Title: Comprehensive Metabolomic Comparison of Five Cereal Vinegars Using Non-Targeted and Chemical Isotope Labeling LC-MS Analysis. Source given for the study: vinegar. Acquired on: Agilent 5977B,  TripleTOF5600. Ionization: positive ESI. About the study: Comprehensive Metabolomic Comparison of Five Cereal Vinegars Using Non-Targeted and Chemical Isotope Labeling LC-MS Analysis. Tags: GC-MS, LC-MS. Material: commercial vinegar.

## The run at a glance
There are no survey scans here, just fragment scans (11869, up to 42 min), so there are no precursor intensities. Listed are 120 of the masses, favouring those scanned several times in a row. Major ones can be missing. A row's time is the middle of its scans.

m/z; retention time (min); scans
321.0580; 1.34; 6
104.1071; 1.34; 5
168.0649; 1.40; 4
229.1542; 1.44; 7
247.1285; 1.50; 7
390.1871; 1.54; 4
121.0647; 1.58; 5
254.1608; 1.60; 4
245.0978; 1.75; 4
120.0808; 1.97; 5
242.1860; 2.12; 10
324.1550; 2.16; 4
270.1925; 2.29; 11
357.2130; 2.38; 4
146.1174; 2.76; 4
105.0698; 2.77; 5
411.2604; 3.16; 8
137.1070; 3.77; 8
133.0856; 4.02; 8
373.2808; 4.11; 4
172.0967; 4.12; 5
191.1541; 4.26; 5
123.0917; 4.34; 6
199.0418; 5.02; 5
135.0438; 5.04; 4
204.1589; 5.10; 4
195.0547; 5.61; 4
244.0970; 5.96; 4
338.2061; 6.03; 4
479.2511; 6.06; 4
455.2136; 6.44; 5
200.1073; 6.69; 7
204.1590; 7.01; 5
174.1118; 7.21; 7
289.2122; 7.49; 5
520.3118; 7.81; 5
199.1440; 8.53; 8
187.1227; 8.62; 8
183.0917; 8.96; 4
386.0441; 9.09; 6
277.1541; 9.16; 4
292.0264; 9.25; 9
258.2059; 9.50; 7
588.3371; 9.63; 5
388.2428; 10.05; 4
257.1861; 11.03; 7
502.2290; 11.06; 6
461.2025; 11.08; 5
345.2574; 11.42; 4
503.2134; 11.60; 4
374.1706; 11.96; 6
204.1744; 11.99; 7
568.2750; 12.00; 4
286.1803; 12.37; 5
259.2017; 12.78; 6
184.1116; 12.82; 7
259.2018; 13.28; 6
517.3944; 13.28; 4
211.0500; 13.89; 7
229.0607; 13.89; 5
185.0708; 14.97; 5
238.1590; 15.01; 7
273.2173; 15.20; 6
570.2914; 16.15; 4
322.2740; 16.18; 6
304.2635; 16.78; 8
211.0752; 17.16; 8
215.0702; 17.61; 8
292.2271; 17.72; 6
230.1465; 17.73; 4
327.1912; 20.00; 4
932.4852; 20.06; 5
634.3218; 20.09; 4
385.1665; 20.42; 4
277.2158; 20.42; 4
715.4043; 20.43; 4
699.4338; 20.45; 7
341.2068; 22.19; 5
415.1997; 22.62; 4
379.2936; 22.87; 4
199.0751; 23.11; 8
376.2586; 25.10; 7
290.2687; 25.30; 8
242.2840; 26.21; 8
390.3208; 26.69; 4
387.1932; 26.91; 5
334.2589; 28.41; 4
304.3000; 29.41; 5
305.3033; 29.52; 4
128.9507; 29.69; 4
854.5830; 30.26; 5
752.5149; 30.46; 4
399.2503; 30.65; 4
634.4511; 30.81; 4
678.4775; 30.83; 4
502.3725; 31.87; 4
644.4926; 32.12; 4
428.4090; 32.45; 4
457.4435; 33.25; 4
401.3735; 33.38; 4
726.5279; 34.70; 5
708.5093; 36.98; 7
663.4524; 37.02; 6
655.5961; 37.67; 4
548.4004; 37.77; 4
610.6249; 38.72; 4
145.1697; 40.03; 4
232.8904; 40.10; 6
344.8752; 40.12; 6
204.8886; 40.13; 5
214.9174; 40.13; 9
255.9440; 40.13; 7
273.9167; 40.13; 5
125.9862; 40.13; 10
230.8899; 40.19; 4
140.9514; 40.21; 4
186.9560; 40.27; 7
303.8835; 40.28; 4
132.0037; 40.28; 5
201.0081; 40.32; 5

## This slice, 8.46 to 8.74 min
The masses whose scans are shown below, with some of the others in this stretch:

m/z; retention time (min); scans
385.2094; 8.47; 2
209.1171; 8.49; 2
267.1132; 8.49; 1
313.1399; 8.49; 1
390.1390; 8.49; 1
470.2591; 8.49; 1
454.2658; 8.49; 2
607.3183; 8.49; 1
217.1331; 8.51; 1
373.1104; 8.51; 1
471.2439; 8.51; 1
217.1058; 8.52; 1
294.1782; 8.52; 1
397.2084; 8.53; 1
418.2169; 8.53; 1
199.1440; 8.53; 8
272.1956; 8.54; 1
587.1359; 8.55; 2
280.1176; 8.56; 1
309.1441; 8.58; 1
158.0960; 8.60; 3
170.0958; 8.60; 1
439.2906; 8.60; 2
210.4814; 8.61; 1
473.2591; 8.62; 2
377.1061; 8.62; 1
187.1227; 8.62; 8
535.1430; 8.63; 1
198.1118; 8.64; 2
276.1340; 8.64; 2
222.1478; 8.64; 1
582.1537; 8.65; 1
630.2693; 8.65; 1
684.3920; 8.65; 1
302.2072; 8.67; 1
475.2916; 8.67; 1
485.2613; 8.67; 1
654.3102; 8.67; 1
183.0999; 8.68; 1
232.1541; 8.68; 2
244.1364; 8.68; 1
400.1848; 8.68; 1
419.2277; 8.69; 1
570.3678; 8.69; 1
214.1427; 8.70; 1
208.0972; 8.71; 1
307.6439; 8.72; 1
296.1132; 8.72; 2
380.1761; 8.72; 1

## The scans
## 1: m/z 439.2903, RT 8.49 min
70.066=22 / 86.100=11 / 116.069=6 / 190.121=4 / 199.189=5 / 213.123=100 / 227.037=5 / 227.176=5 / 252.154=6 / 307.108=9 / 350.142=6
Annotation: Ion C22H39N4O5+, likely [M+H]+ of C22H38N4O5; structure open. Confidence 0.95.
Annotated peaks: 70.066 C4H8N+; 213.123 C10H17N2O3+; 227.176 C12H23N2O2+; 252.154 C9H22N3O5+
Ranked candidates for C22H38N4O5 [M+H]+: CCC(C)C(N)C(=O)NC(CC(C)C)C(=O)N1CCCC1C(=O)N1CCCC1C(=O)O, p=0.06; CCC(C)C(NC(=O)C(N)CC(C)C)C(=O)N1CCCC1C(=O)N1CCCC1C(=O)O (in silico), p=0.04; CCC(C)C(N)C(=O)NC(C(=O)N1CCCC1C(=O)N1CCCC1C(=O)O)C(C)CC (in silico), p=0.03; CC(C)CC(N)C(=O)NC(CC(C)C)C(=O)N1CCCC1C(=O)N1CCCC1C(=O)O (in silico), p=0.03; other, p=0.84

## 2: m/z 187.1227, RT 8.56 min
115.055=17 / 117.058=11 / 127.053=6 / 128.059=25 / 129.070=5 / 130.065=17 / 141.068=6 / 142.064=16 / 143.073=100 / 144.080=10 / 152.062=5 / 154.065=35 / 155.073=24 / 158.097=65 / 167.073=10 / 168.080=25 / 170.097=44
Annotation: Ion C12H15N2+, likely [M+H]+ of C12H14N2; structure open. Confidence 0.99.
Annotated peaks: 115.055 C9H7+ (loss of C3H8N2); 129.070 C10H9+ (loss of C2H6N2); 130.065 C9H8N+ (loss of C3H7N); 142.064 C10H8N+ (loss of C2H7N); 144.080 C10H10N+ (loss of C2H5N); 158.097 C11H12N+ (loss of CH3N); 170.097 C12H12N+ (loss of NH3)
Ranked candidates for C12H14N2 [M+H]+: Tetrahydroharman, CC1NCCc2c1[nH]c1ccccc21, p=0.51; 1-methyl-2,3,4,5-tetrahydro-1H-pyrido[4,3-b]indole, CC1NCCc2[nH]c3ccccc3c21, p=0.06; other, p=0.43

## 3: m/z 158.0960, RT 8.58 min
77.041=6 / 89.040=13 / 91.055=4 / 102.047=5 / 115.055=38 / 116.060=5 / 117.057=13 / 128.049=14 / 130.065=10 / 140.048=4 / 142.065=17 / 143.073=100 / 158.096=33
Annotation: Ion formula C11H12N+; adduct and structure open. Possibly formed in the source. Confidence 1.00.
Annotated peaks: 89.040 C7H5+ (loss of C4H7N); 91.055 C7H7+ (loss of C4H5N); 115.055 C9H7+ (loss of C2H5N); 128.049 C9H6N+ (loss of C2H6); 130.065 C9H8N+ (loss of C2H4); 142.065 C10H8N+ (loss of CH4); 158.096 precursor

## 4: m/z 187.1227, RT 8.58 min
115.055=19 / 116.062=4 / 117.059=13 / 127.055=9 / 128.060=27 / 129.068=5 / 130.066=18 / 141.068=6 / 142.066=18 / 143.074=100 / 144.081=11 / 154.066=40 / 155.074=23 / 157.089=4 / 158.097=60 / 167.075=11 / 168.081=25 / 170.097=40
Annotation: Ion C12H15N2+, likely [M+H]+ of C12H14N2; structure open.

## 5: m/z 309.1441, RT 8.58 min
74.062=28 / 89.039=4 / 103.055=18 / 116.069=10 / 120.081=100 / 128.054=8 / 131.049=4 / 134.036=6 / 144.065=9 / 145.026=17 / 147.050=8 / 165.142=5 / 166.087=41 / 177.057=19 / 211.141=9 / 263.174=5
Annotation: Ion C15H21N2O5+, likely [M+H]+ of C15H20N2O5; structure open. Confidence 0.83.
Annotated peaks: 89.039 C7H5+; 103.055 C8H7+; 120.081 C8H10N+; 131.049 C9H7O+; 144.065 C6H10NO3+; 166.087 C9H12NO2+

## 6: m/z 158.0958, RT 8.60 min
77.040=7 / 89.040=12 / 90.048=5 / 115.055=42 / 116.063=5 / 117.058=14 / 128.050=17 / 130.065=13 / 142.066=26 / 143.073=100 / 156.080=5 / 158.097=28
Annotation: Ion formula C11H12N+; adduct and structure open. Possibly formed in the source. Confidence 1.00.
Annotated peaks: 77.040 C6H5+ (loss of C5H7N); 115.055 C9H7+ (loss of C2H5N); 128.050 C9H6N+ (loss of C2H6); 130.065 C9H8N+ (loss of C2H4); 142.066 C10H8N+ (loss of CH4); 158.097 precursor

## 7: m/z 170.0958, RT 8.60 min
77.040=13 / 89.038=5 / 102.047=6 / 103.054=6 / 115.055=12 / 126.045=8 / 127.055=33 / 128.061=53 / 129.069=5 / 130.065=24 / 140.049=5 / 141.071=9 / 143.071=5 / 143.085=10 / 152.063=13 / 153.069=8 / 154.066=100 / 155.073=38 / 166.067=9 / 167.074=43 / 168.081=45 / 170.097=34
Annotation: Appears at about the same time as scan 2, and together they fit one molecule, C12H14N2, as [M+H]+ there and [M+H-NH3]+ here. So this ion is probably C12H12N+.
Annotated peaks: 89.038 C7H5+ (loss of C5H7N); 103.054 C8H7+ (loss of C4H5N); 115.055 C9H7+ (loss of C3H5N); 127.055 C10H7+ (loss of C2H5N); 130.065 C9H8N+ (loss of C3H4); 140.049 C10H6N+ (loss of C2H6); 141.071 C11H9+ (loss of CH3N); 143.085 C11H11+ (loss of HCN); 153.069 C12H9+ (loss of NH3); 154.066 C11H8N+ (loss of CH4); 170.097 precursor

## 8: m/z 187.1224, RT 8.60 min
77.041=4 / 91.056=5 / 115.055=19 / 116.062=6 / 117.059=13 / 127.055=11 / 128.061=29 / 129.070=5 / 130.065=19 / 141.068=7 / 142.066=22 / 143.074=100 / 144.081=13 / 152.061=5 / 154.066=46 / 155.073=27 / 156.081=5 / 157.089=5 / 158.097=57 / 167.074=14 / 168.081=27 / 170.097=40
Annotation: Ion C12H15N2+, likely [M+H]+ of C12H14N2; structure open. Confidence 0.98.
Annotated peaks: 91.056 C7H7+ (loss of C5H8N2); 115.055 C9H7+ (loss of C3H8N2); 127.055 C10H7+ (loss of C2H8N2); 129.070 C10H9+ (loss of C2H6N2); 130.065 C9H8N+ (loss of C3H7N); 142.066 C10H8N+ (loss of C2H7N); 144.081 C10H10N+ (loss of C2H5N); 156.081 C11H10N+ (loss of CH5N); 158.097 C11H12N+ (loss of CH3N); 170.097 C12H12N+ (loss of NH3)
Ranked candidates for C12H14N2 [M+H]+: Tetrahydroharman, CC1NCCc2c1[nH]c1ccccc21, p=0.50; 1-methyl-2,3,4,5-tetrahydro-1H-pyrido[4,3-b]indole, CC1NCCc2[nH]c3ccccc3c21, p=0.06; other, p=0.44

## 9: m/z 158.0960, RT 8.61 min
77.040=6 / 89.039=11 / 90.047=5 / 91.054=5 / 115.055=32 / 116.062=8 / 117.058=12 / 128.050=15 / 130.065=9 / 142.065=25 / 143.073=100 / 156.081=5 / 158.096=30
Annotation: Ion formula C11H12N+; adduct and structure open. Possibly formed in the source. Confidence 1.00.
Annotated peaks: 77.040 C6H5+ (loss of C5H7N); 89.039 C7H5+ (loss of C4H7N); 91.054 C7H7+ (loss of C4H5N); 115.055 C9H7+ (loss of C2H5N); 128.050 C9H6N+ (loss of C2H6); 130.065 C9H8N+ (loss of C2H4); 142.065 C10H8N+ (loss of CH4); 158.096 precursor

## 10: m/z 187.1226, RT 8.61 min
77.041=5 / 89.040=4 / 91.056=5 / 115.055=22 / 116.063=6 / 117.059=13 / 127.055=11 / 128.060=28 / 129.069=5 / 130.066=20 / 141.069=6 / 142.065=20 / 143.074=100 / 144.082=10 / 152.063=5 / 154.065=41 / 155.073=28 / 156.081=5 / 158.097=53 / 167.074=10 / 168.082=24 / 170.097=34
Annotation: Ion C12H15N2+, likely [M+H]+ of C12H14N2; structure open. Confidence 0.98.
Annotated peaks: 115.055 C9H7+ (loss of C3H8N2); 127.055 C10H7+ (loss of C2H8N2); 129.069 C10H9+ (loss of C2H6N2); 130.066 C9H8N+ (loss of C3H7N); 141.069 C11H9+ (loss of CH6N2); 142.065 C10H8N+ (loss of C2H7N); 144.082 C10H10N+ (loss of C2H5N); 156.081 C11H10N+ (loss of CH5N); 158.097 C11H12N+ (loss of CH3N); 170.097 C12H12N+ (loss of NH3)
Ranked candidates for C12H14N2 [M+H]+: Tetrahydroharman, CC1NCCc2c1[nH]c1ccccc21, p=0.50; 1-methyl-2,3,4,5-tetrahydro-1H-pyrido[4,3-b]indole, CC1NCCc2[nH]c3ccccc3c21, p=0.06; other, p=0.44

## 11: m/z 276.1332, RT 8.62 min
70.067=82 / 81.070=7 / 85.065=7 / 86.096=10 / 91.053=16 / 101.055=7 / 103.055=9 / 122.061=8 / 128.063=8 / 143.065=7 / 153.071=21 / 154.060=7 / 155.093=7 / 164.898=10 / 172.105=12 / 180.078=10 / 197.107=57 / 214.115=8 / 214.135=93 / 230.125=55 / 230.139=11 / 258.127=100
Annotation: Fragments with one fitting formula: 122.061 C7H8NO+, 103.055 C8H7+, 86.096 C5H12N+, 81.070 C6H9+.

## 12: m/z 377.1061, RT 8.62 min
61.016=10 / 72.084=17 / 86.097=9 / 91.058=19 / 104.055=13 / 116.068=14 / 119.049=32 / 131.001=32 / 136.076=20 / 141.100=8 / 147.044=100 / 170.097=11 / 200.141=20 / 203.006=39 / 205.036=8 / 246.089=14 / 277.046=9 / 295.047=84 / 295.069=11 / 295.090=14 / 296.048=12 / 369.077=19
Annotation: Fragments with one fitting formula: 170.097 C12H12N+, 86.097 C5H12N+.

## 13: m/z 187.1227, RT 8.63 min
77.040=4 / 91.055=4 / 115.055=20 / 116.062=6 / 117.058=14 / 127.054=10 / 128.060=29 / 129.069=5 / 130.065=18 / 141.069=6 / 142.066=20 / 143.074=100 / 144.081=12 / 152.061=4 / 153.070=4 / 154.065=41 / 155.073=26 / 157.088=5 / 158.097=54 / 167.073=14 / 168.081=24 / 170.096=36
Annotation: Ion C12H15N2+, likely [M+H]+ of C12H14N2; structure open. Confidence 0.98.
Annotated peaks: 91.055 C7H7+ (loss of C5H8N2); 115.055 C9H7+ (loss of C3H8N2); 127.054 C10H7+ (loss of C2H8N2); 129.069 C10H9+ (loss of C2H6N2); 130.065 C9H8N+ (loss of C3H7N); 142.066 C10H8N+ (loss of C2H7N); 144.081 C10H10N+ (loss of C2H5N); 158.097 C11H12N+ (loss of CH3N); 170.096 C12H12N+ (loss of NH3)
Ranked candidates for C12H14N2 [M+H]+: Tetrahydroharman, CC1NCCc2c1[nH]c1ccccc21, p=0.50; 1-methyl-2,3,4,5-tetrahydro-1H-pyrido[4,3-b]indole, CC1NCCc2[nH]c3ccccc3c21, p=0.06; other, p=0.44

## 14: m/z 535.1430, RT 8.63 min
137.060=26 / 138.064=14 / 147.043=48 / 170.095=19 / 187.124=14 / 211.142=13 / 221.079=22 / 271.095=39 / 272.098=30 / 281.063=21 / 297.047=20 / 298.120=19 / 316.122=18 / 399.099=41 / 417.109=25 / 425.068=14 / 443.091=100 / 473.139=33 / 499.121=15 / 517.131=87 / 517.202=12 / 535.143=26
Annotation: Losses from the precursor: H2O to 517.131, 2 H2O to 499.121.

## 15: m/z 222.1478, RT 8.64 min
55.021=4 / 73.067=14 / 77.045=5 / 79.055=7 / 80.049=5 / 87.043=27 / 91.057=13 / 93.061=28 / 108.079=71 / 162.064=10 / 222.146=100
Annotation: Fragments with one fitting formula: 87.043 C4H7O2+.

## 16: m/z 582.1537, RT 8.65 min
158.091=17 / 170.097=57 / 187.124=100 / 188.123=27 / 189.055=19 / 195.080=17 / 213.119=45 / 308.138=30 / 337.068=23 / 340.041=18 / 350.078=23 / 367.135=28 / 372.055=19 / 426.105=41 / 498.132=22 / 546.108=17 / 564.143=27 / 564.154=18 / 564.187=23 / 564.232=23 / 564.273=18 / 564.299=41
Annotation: Losses from the precursor: H2O to 564.143. Fragments with one fitting formula: 170.097 C12H12N+.

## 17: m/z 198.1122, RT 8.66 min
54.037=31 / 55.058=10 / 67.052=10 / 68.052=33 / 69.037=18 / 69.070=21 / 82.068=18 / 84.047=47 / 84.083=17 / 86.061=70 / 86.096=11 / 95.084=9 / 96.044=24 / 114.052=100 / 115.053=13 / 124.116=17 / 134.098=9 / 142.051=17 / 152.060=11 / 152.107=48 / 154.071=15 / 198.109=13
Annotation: Best ion formula, uncertain: C10H16NO3+. A better scan would help confirm this. Some main peaks are unassigned, so the spectrum may be mixed.

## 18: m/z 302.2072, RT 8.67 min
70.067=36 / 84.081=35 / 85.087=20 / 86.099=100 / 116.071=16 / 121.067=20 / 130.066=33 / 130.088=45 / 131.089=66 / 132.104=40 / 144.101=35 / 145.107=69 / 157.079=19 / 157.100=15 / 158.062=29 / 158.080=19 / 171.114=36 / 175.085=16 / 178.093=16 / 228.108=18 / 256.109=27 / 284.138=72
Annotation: Ion C14H28N3O4+, likely [M+H]+ of C14H27N3O4; structure open.

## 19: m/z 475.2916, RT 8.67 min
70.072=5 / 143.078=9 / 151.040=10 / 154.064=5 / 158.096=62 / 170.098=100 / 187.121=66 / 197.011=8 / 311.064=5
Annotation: Fragments with one fitting formula: 170.098 C12H12N+, 158.096 C11H12N+.

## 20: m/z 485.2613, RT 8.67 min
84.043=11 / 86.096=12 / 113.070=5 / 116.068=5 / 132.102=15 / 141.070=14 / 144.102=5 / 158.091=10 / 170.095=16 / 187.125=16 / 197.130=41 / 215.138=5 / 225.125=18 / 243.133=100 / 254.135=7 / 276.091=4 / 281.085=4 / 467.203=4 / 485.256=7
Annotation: Best ion formula, uncertain: C22H37N4O8+. Confidence 0.90.
Annotated peaks: 86.096 C5H12N+; 113.070 C5H9N2O+; 132.102 C6H14NO2+; 141.070 C11H9+; 144.102 C7H14NO2+; 197.130 C10H17N2O2+; 215.138 C10H19N2O3+; 225.125 C11H17N2O3+; 243.133 C11H19N2O4+; 254.135 C8H20N3O6+; 485.256 precursor

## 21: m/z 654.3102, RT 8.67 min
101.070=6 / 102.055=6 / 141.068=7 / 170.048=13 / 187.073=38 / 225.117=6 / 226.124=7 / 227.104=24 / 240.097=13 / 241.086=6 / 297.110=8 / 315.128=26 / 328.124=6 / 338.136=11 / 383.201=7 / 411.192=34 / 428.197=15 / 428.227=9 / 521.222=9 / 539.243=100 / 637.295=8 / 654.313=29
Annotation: Fragments with one fitting formula: 102.055 C4H8NO2+, 101.070 C4H9N2O+.

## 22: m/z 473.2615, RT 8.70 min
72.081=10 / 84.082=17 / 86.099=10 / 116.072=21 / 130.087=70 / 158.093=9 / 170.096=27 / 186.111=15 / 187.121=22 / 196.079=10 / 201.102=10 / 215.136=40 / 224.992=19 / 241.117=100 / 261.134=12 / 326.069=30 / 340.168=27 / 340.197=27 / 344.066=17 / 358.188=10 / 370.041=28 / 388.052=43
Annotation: Fragments with one fitting formula: 170.096 C12H12N+, 130.087 C6H12NO2+, 84.082 C5H10N+, 72.081 C4H10N+. Possible markers: 84.082 (lysine or pipecolate immonium).

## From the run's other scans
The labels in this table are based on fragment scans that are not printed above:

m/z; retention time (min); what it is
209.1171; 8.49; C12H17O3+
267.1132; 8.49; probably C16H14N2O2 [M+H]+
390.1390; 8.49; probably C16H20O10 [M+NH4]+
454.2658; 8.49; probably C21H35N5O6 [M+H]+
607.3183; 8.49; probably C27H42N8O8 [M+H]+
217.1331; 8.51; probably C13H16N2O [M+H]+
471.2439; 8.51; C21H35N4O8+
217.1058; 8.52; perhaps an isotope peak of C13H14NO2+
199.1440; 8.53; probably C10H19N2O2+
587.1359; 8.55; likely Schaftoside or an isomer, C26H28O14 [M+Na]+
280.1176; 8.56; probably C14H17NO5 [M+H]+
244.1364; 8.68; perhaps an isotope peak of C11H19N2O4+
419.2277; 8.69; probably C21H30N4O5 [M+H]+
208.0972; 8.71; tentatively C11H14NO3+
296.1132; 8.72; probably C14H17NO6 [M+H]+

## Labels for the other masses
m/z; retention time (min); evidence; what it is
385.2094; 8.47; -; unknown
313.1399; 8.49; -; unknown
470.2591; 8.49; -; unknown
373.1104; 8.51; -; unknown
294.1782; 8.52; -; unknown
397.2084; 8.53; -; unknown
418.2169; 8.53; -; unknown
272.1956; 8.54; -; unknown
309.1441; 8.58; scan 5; probably C15H20N2O5 [M+H]+
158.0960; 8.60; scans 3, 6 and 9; C11H12N+
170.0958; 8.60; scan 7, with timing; probably [M+H-NH3]+ of the molecule that gives 187.1227 (C12H14N2)
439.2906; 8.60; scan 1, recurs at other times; probably C22H38N4O5 [M+H]+ (perhaps background, or a peak's tail)
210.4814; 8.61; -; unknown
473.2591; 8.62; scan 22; unknown
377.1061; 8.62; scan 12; unknown
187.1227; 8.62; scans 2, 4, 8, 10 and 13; probably C12H14N2 [M+H]+
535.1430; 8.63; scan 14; unknown
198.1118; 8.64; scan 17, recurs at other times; tentatively C10H16NO3+ (the spectrum may be mixed) (perhaps background, or a peak's tail)
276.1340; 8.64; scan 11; unknown
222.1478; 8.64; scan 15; unknown
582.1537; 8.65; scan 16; unknown
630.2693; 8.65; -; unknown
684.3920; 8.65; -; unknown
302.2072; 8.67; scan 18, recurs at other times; probably C14H27N3O4 [M+H]+ (perhaps background, or a peak's tail)
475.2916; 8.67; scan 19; unknown
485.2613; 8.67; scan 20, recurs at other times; tentatively C22H37N4O8+ (perhaps background, or a peak's tail)
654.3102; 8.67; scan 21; unknown
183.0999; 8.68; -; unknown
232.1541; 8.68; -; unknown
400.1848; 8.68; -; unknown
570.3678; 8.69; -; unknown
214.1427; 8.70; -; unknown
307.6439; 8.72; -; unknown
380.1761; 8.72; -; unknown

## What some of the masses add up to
- At 8.62 min, 2 masses probably come from one molecule, C12H14N2: 187.1227 [M+H]+ and 170.0958 [M+H-NH3]+.